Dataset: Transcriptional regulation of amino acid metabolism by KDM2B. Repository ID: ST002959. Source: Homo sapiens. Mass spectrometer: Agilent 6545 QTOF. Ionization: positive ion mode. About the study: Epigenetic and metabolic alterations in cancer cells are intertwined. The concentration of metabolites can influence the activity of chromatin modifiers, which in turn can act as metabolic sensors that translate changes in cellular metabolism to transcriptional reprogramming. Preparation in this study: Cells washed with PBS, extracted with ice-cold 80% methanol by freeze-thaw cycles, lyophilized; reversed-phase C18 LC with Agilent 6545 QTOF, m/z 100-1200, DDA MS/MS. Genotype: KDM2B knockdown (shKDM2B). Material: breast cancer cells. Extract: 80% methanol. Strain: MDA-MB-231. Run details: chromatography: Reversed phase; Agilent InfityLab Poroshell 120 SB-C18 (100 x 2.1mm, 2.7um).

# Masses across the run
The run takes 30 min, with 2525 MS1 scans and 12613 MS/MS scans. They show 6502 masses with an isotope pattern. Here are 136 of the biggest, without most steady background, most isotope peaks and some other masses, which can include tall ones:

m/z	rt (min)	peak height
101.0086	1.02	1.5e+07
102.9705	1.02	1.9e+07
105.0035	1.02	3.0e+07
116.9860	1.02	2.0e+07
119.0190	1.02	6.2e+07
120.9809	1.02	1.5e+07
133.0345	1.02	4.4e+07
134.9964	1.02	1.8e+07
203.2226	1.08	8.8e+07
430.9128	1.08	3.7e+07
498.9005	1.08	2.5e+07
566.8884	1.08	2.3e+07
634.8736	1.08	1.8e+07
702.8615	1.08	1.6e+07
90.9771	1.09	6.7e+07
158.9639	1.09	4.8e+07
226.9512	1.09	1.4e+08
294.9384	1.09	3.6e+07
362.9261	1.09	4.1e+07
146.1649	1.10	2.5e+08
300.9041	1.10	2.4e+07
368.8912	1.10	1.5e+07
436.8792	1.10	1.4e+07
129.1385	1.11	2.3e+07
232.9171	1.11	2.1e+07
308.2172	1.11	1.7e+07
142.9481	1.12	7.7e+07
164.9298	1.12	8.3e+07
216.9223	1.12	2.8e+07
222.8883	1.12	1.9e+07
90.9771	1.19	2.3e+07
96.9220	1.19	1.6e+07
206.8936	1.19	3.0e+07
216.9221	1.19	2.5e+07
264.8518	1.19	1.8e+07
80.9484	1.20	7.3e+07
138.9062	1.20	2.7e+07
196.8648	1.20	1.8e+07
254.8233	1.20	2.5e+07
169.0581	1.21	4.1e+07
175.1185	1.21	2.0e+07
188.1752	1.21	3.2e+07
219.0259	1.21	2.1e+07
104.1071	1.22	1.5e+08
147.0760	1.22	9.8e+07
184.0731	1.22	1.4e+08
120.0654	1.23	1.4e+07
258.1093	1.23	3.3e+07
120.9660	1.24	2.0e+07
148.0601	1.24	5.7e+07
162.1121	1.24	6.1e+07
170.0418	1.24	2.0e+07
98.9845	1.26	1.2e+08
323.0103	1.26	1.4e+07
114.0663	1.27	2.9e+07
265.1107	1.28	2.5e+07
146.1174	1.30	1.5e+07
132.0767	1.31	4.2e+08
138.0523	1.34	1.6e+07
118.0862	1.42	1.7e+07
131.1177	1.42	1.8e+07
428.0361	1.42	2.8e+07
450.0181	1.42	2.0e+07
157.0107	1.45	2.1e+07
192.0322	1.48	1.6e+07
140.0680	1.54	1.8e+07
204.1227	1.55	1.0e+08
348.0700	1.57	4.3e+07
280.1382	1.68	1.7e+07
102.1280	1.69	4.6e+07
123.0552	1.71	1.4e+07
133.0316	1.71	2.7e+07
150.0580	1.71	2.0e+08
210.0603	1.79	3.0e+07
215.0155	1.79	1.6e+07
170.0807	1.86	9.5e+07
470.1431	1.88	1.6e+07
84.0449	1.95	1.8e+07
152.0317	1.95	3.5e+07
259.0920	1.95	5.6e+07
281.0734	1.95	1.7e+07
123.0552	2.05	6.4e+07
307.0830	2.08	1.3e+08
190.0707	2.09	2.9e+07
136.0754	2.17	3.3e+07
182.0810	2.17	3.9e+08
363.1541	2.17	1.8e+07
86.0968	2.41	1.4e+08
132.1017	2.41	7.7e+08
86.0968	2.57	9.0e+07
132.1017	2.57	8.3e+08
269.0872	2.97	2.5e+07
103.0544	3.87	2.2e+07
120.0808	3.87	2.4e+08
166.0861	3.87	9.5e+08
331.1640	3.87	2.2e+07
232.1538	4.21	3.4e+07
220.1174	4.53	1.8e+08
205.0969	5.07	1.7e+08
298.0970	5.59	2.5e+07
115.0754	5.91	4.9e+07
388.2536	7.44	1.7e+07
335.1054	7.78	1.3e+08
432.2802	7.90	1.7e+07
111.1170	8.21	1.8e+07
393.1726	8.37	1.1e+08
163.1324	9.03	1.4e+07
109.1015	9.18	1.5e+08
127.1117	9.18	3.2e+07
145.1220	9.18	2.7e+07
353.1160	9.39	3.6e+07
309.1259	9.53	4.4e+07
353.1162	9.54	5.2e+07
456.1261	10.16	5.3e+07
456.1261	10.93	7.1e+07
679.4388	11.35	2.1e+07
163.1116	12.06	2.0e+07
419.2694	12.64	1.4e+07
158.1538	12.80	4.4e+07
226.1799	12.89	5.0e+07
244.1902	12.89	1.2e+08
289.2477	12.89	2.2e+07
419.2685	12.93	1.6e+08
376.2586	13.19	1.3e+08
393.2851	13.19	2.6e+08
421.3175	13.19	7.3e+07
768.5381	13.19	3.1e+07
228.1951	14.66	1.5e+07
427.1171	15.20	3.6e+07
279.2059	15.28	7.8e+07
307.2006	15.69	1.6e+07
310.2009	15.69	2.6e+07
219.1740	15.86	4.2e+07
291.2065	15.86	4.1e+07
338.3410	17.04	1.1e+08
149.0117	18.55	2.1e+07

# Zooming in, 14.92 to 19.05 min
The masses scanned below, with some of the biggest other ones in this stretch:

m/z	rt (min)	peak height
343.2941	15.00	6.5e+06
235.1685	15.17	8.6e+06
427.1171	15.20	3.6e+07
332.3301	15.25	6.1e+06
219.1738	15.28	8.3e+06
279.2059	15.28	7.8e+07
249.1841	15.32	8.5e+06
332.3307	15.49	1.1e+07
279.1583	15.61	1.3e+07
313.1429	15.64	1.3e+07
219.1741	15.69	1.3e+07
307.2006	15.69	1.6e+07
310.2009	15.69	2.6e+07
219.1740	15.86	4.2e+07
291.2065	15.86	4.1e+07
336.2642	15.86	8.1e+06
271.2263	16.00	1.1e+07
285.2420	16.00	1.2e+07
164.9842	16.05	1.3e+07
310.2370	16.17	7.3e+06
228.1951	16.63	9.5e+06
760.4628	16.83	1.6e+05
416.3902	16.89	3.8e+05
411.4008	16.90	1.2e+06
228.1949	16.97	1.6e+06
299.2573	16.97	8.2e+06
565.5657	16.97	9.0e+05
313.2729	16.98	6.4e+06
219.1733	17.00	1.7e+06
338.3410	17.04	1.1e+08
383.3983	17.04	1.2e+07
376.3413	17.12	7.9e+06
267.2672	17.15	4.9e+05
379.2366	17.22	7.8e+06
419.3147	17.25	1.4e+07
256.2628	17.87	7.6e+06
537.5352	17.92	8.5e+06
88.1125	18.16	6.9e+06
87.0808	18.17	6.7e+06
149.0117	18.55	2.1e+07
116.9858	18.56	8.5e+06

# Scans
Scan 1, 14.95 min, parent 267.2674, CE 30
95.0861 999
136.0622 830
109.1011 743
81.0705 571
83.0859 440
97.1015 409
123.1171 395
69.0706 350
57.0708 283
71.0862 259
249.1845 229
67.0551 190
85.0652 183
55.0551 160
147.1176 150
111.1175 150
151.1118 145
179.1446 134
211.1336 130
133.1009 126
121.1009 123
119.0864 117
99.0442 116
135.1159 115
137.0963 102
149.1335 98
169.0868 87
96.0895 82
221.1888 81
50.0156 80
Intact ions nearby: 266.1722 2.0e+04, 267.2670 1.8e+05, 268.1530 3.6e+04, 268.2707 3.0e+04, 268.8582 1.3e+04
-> Likely formula C18H34O ([M+H]+, ion C18H35O+). (p = 0.70).
Peak formulas, by exact mass:
  123.1171 = C9H15+
  121.1009 = C9H13+
  111.1175 = C8H15+
  109.1011 = C8H13+
  97.1015 = C7H13+
  95.0861 = C7H11+
  85.0652 = C5H9O+
  83.0859 = C6H11+
  81.0705 = C6H9+
  71.0862 = C5H11+
  69.0706 = C5H9+
  67.0551 = C5H7+
  57.0708 = C4H9+
  55.0551 = C4H7+

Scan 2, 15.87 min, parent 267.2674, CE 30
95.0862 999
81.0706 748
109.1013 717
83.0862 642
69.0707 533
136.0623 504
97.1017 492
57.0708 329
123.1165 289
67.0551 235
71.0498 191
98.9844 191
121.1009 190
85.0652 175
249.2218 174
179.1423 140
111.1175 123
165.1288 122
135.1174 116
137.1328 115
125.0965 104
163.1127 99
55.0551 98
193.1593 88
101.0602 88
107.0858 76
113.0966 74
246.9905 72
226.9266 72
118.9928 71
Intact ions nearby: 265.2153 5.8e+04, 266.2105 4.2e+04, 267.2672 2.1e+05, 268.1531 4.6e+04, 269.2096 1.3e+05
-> A weak lead: FOH 18:2, C18H34O, [M+H]+. (p = 0.52).
Peak formulas, by exact mass:
  137.1328 = C10H17+
  135.1174 = C10H15+
  125.0965 = C8H13O+
  123.1165 = C9H15+
  121.1009 = C9H13+
  113.0966 = C7H13O+
  111.1175 = C8H15+
  109.1013 = C8H13+
  107.0858 = C8H11+
  97.1017 = C7H13+
  95.0862 = C7H11+
  85.0652 = C5H9O+
  83.0862 = C6H11+
  81.0706 = C6H9+
  71.0498 = C4H7O+
  69.0707 = C5H9+
  67.0551 = C5H7+
  57.0708 = C4H9+
  55.0551 = C4H7+

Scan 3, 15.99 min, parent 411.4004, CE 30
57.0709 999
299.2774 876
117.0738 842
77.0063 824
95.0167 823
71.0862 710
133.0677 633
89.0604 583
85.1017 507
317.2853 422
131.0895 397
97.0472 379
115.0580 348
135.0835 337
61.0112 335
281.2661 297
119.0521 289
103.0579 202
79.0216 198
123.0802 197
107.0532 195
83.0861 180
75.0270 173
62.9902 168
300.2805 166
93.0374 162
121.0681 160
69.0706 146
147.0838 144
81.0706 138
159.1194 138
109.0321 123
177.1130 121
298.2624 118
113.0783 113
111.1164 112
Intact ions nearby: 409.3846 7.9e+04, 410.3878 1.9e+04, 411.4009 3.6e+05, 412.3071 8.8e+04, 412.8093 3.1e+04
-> Small ions: 89.0604 C4H9O2+, 85.1017 C6H13+, 83.0861 C6H11+, 81.0706 C6H9+, 71.0862 C5H11+, 69.0706 C5H9+.

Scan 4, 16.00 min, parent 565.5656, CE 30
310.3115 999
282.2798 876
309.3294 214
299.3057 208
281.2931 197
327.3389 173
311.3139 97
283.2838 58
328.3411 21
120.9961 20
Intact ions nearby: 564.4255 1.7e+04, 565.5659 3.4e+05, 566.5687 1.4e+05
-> [M+H]+ of C36H72N2O2; probably N-[2-(hexadecanoylamino)ethyl]octadecanamide, CCCCCCCCCCCCCCCCCC(=O)NCCNC(=O)CCCCCCCCCCCCCCC or a near isomer. (p = 0.73). Likely class: Fatty Acyls.
Peak formulas, by exact mass:
  327.3389 = C20H43N2O+
  310.3115 = C20H40NO+
  299.3057 = C18H39N2O+
  282.2798 = C18H36NO+

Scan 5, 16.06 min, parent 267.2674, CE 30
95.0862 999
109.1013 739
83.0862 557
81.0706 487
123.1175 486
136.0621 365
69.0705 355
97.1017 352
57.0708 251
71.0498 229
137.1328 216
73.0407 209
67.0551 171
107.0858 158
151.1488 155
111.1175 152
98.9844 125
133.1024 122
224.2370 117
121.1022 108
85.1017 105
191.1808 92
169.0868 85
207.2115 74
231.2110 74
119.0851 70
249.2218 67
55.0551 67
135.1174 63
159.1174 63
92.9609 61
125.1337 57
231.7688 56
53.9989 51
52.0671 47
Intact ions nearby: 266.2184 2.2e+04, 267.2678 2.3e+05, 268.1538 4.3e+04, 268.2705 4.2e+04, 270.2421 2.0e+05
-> A weak lead: FOH 18:2, C18H34O, [M+H]+. (p = 0.51).
Peak formulas, by exact mass:
  207.2115 = C15H27+
  151.1488 = C11H19+
  137.1328 = C10H17+
  135.1174 = C10H15+
  125.1337 = C9H17+
  123.1175 = C9H15+
  121.1022 = C9H13+
  111.1175 = C8H15+
  109.1013 = C8H13+
  107.0858 = C8H11+
  97.1017 = C7H13+
  95.0862 = C7H11+
  85.1017 = C6H13+
  83.0862 = C6H11+
  81.0706 = C6H9+
  71.0498 = C4H7O+
  69.0705 = C5H9+
  67.0551 = C5H7+
  57.0708 = C4H9+
  55.0551 = C4H7+

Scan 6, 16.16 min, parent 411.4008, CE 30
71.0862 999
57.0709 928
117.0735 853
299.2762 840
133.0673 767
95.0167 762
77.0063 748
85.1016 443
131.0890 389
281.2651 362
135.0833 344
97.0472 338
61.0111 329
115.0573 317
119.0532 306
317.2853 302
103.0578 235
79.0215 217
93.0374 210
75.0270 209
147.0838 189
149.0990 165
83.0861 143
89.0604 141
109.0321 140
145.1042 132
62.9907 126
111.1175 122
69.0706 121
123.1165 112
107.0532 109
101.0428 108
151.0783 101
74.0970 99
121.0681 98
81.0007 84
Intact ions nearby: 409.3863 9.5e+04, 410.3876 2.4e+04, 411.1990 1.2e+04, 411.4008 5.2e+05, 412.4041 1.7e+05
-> Small ions: 111.1175 C8H15+, 89.0604 C4H9O2+, 85.1016 C6H13+, 83.0861 C6H11+, 74.0970 C4H12N+, 71.0862 C5H11+, 69.0706 C5H9+.

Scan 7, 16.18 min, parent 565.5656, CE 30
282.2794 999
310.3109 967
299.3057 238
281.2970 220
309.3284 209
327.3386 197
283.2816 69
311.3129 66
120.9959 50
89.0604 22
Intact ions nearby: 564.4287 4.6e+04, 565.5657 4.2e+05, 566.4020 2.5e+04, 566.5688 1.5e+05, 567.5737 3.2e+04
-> [M+H]+ of C36H72N2O2; probably N-[2-(hexadecanoylamino)ethyl]octadecanamide, CCCCCCCCCCCCCCCCCC(=O)NCCNC(=O)CCCCCCCCCCCCCCC or a near isomer. (p = 0.73). Likely class: Fatty Acyls.
Peak formulas, by exact mass:
  327.3386 = C20H43N2O+
  310.3109 = C20H40NO+
  309.3284 = C20H41N2+
  299.3057 = C18H39N2O+
  282.2794 = C18H36NO+
  281.2970 = C18H37N2+

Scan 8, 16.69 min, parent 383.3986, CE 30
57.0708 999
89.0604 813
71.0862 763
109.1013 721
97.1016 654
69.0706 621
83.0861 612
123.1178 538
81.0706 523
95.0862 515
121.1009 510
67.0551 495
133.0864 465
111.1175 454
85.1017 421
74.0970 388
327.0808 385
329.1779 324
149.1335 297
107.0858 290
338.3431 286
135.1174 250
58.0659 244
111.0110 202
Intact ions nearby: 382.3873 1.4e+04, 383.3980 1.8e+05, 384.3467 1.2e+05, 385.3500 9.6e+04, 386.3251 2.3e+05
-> Losses from the precursor: C2H7N to 338.3431. Small ions: 135.1174 C10H15+, 133.0864 C6H13O3+, 111.1175 C8H15+, 109.1013 C8H13+, 107.0858 C8H11+, 97.1016 C7H13+, 95.0862 C7H11+, 89.0604 C4H9O2+, 85.1017 C6H13+, 83.0861 C6H11+, 81.0706 C6H9+, 74.0970 C4H12N+, 71.0862 C5H11+, 69.0706 C5H9+.

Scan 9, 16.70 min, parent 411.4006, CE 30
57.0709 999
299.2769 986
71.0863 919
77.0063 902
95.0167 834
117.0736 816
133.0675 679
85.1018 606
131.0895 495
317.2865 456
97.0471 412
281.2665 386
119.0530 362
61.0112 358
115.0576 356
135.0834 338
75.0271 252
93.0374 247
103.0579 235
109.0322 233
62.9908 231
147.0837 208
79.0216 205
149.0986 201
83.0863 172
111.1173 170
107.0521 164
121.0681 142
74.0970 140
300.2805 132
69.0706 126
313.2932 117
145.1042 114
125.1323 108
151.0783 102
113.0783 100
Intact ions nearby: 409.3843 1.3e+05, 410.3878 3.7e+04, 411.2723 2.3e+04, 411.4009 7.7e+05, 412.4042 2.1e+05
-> Small ions: 111.1173 C8H15+, 85.1018 C6H13+, 83.0863 C6H11+, 74.0970 C4H12N+, 71.0863 C5H11+, 69.0706 C5H9+.

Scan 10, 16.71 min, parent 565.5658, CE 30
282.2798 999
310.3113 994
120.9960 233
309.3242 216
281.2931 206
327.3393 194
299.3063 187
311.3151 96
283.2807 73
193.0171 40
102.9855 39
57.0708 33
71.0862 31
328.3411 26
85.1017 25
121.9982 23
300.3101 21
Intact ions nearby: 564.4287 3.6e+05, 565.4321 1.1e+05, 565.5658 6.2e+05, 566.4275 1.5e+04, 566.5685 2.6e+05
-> [M+H]+ of C36H72N2O2; probably N-[2-(hexadecanoylamino)ethyl]octadecanamide, CCCCCCCCCCCCCCCCCC(=O)NCCNC(=O)CCCCCCCCCCCCCCC or a near isomer. (p = 0.73). Likely class: Fatty Acyls.
Peak formulas, by exact mass:
  310.3113 = C20H40NO+
  299.3063 = C18H39N2O+
  282.2798 = C18H36NO+

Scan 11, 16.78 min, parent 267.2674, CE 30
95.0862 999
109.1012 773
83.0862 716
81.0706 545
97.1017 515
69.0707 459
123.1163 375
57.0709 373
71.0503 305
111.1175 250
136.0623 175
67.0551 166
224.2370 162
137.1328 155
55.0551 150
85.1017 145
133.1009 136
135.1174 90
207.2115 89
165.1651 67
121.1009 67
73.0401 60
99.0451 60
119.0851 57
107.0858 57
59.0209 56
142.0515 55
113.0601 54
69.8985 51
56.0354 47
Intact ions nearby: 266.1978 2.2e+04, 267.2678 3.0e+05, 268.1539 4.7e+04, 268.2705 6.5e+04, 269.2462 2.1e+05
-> A weak lead: FOH 18:2, C18H34O, [M+H]+. (p = 0.52).
Peak formulas, by exact mass:
  207.2115 = C15H27+
  165.1651 = C12H21+
  137.1328 = C10H17+
  135.1174 = C10H15+
  123.1163 = C9H15+
  121.1009 = C9H13+
  111.1175 = C8H15+
  109.1012 = C8H13+
  107.0858 = C8H11+
  97.1017 = C7H13+
  95.0862 = C7H11+
  85.1017 = C6H13+
  83.0862 = C6H11+
  81.0706 = C6H9+
  71.0503 = C4H7O+
  69.0707 = C5H9+
  67.0551 = C5H7+
  57.0709 = C4H9+
  55.0551 = C4H7+

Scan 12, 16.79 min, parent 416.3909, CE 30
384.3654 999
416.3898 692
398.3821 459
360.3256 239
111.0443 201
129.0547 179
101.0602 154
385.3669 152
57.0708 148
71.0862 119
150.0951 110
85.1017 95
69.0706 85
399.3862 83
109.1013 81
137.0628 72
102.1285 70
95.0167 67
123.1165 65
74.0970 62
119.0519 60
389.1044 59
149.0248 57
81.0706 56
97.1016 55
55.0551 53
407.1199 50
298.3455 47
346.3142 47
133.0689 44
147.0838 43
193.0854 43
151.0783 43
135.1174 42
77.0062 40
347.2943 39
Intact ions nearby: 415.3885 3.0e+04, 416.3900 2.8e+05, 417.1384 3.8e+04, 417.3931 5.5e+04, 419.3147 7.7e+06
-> Losses from the precursor: H2O to 398.3821. Small ions: 129.0547 C6H9O3+, 111.0443 C6H7O2+, 109.1013 C8H13+, 102.1285 C6H16N+, 101.0602 C5H9O2+, 97.1016 C7H13+, 85.1017 C6H13+, 81.0706 C6H9+, 74.0970 C4H12N+, 71.0862 C5H11+, 69.0706 C5H9+.

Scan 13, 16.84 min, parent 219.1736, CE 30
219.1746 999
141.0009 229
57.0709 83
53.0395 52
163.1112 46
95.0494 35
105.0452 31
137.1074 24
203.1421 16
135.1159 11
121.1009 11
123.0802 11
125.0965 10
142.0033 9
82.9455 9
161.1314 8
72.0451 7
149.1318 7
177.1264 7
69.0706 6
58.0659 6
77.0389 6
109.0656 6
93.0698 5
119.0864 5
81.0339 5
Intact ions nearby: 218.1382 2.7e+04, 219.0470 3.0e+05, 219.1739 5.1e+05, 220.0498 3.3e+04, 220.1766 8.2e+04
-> Ion formula probably C15H23O+.

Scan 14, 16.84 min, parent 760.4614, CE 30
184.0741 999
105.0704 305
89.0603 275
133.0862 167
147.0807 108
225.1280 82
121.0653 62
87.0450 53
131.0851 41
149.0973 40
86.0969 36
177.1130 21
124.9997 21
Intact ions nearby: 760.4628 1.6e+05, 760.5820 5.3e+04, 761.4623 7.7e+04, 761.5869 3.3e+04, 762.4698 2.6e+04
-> Small ions: 133.0862 C6H13O3+, 121.0653 C8H9O+, 105.0704 C8H9+, 89.0603 C4H9O2+.

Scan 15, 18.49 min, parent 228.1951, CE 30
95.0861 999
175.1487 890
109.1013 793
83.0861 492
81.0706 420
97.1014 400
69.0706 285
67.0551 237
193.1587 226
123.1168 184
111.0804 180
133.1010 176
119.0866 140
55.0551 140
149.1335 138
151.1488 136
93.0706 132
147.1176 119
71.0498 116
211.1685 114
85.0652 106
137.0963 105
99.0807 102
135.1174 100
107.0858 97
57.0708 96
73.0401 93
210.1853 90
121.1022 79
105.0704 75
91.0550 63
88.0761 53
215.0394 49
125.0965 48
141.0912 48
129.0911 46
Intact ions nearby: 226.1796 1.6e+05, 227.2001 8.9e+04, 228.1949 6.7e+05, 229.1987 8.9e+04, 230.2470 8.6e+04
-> Ion formula C13H26NO2+; adduct and structure open. (p = 1.00). Likely class: Fatty Acyls.
Peak formulas, by exact mass:
  210.1853 = C13H24NO+
  193.1587 = C13H21O+
  175.1487 = C13H19+
  151.1488 = C11H19+
  149.1335 = C11H17+
  147.1176 = C11H15+
  141.0912 = C8H13O2+
  135.1174 = C10H15+
  133.1010 = C10H13+
  129.0911 = C7H13O2+
  125.0965 = C8H13O+
  123.1168 = C9H15+
  121.1022 = C9H13+
  119.0866 = C9H11+
  111.0804 = C7H11O+
  109.1013 = C8H13+
  107.0858 = C8H11+
  105.0704 = C8H9+
  99.0807 = C6H11O+
  97.1014 = C7H13+
  95.0861 = C7H11+
  93.0706 = C7H9+
  91.0550 = C7H7+
  88.0761 = C4H10NO+
  85.0652 = C5H9O+
  83.0861 = C6H11+
  81.0706 = C6H9+
  71.0498 = C4H7O+
  69.0706 = C5H9+
  67.0551 = C5H7+
  57.0708 = C4H9+
  55.0551 = C4H7+

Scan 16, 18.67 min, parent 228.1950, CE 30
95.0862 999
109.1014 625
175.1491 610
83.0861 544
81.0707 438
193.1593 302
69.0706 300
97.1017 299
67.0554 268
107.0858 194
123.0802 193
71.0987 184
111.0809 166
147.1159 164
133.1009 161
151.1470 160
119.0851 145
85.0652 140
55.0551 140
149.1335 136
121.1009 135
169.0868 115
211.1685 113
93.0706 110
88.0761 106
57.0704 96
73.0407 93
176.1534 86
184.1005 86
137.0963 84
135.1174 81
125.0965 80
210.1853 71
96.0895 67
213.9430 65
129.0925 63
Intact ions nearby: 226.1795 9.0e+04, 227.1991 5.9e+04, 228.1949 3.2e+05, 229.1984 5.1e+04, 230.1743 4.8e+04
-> Ion formula C13H26NO2+; adduct and structure open. (p = 1.00). Likely class: Fatty Acyls.
Peak formulas, by exact mass:
  210.1853 = C13H24NO+
  193.1593 = C13H21O+
  175.1491 = C13H19+
  149.1335 = C11H17+
  135.1174 = C10H15+
  133.1009 = C10H13+
  125.0965 = C8H13O+
  123.0802 = C8H11O+
  121.1009 = C9H13+
  119.0851 = C9H11+
  111.0809 = C7H11O+
  109.1014 = C8H13+
  107.0858 = C8H11+
  97.1017 = C7H13+
  95.0862 = C7H11+
  93.0706 = C7H9+
  88.0761 = C4H10NO+
  85.0652 = C5H9O+
  83.0861 = C6H11+
  81.0707 = C6H9+
  69.0706 = C5H9+
  67.0554 = C5H7+
  57.0704 = C4H9+
  55.0551 = C4H7+

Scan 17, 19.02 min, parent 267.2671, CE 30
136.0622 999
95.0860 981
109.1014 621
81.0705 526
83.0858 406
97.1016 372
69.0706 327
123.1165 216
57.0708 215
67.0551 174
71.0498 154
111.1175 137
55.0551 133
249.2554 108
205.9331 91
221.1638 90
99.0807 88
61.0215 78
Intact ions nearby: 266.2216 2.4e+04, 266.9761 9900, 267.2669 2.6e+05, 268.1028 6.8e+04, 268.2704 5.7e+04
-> Likely formula C18H34O ([M+H]+, ion C18H35O+). (p = 0.72). Likely class: Fatty Acyls.
Peak formulas, by exact mass:
  123.1165 = C9H15+
  111.1175 = C8H15+
  109.1014 = C8H13+
  99.0807 = C6H11O+
  97.1016 = C7H13+
  95.0860 = C7H11+
  83.0858 = C6H11+
  81.0705 = C6H9+
  71.0498 = C4H7O+
  69.0706 = C5H9+
  67.0551 = C5H7+
  57.0708 = C4H9+
  55.0551 = C4H7+

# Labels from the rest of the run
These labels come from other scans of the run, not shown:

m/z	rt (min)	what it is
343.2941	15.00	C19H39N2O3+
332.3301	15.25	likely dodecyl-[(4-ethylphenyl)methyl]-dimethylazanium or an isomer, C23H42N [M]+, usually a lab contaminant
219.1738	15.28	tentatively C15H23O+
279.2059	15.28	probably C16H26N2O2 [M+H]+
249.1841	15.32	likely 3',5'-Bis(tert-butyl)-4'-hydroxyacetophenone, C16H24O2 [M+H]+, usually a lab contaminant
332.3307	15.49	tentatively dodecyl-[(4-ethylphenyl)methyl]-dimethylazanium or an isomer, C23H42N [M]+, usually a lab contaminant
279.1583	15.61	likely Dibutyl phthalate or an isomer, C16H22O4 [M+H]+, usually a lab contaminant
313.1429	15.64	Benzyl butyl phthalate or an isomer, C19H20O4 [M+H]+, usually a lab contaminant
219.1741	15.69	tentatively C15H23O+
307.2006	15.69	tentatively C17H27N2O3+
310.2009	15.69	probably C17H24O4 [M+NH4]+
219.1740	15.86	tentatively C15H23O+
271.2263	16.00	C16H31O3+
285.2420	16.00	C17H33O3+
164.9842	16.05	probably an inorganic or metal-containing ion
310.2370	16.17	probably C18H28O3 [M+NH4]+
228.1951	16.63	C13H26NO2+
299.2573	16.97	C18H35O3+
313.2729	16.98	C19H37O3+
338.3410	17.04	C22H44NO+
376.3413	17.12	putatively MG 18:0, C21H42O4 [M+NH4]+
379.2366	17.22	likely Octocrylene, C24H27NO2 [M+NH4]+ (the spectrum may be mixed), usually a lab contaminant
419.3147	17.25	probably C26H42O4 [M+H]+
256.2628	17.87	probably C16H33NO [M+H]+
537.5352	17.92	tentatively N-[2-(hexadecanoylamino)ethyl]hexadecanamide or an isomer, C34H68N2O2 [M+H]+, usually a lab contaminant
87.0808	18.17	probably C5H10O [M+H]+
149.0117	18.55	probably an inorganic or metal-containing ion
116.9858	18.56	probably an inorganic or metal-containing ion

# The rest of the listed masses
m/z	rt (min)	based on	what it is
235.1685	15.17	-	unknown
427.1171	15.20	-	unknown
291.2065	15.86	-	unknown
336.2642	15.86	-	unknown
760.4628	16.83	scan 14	unknown
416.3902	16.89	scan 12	unknown
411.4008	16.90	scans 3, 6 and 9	unknown
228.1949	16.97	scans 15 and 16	C13H26NO2+
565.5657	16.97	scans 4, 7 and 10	likely N-[2-(hexadecanoylamino)ethyl]octadecanamide or an isomer, C36H72N2O2 [M+H]+, usually a lab contaminant
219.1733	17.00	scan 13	tentatively C15H23O+
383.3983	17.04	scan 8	unknown
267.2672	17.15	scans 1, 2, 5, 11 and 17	tentatively FOH 18:2, C18H34O [M+H]+
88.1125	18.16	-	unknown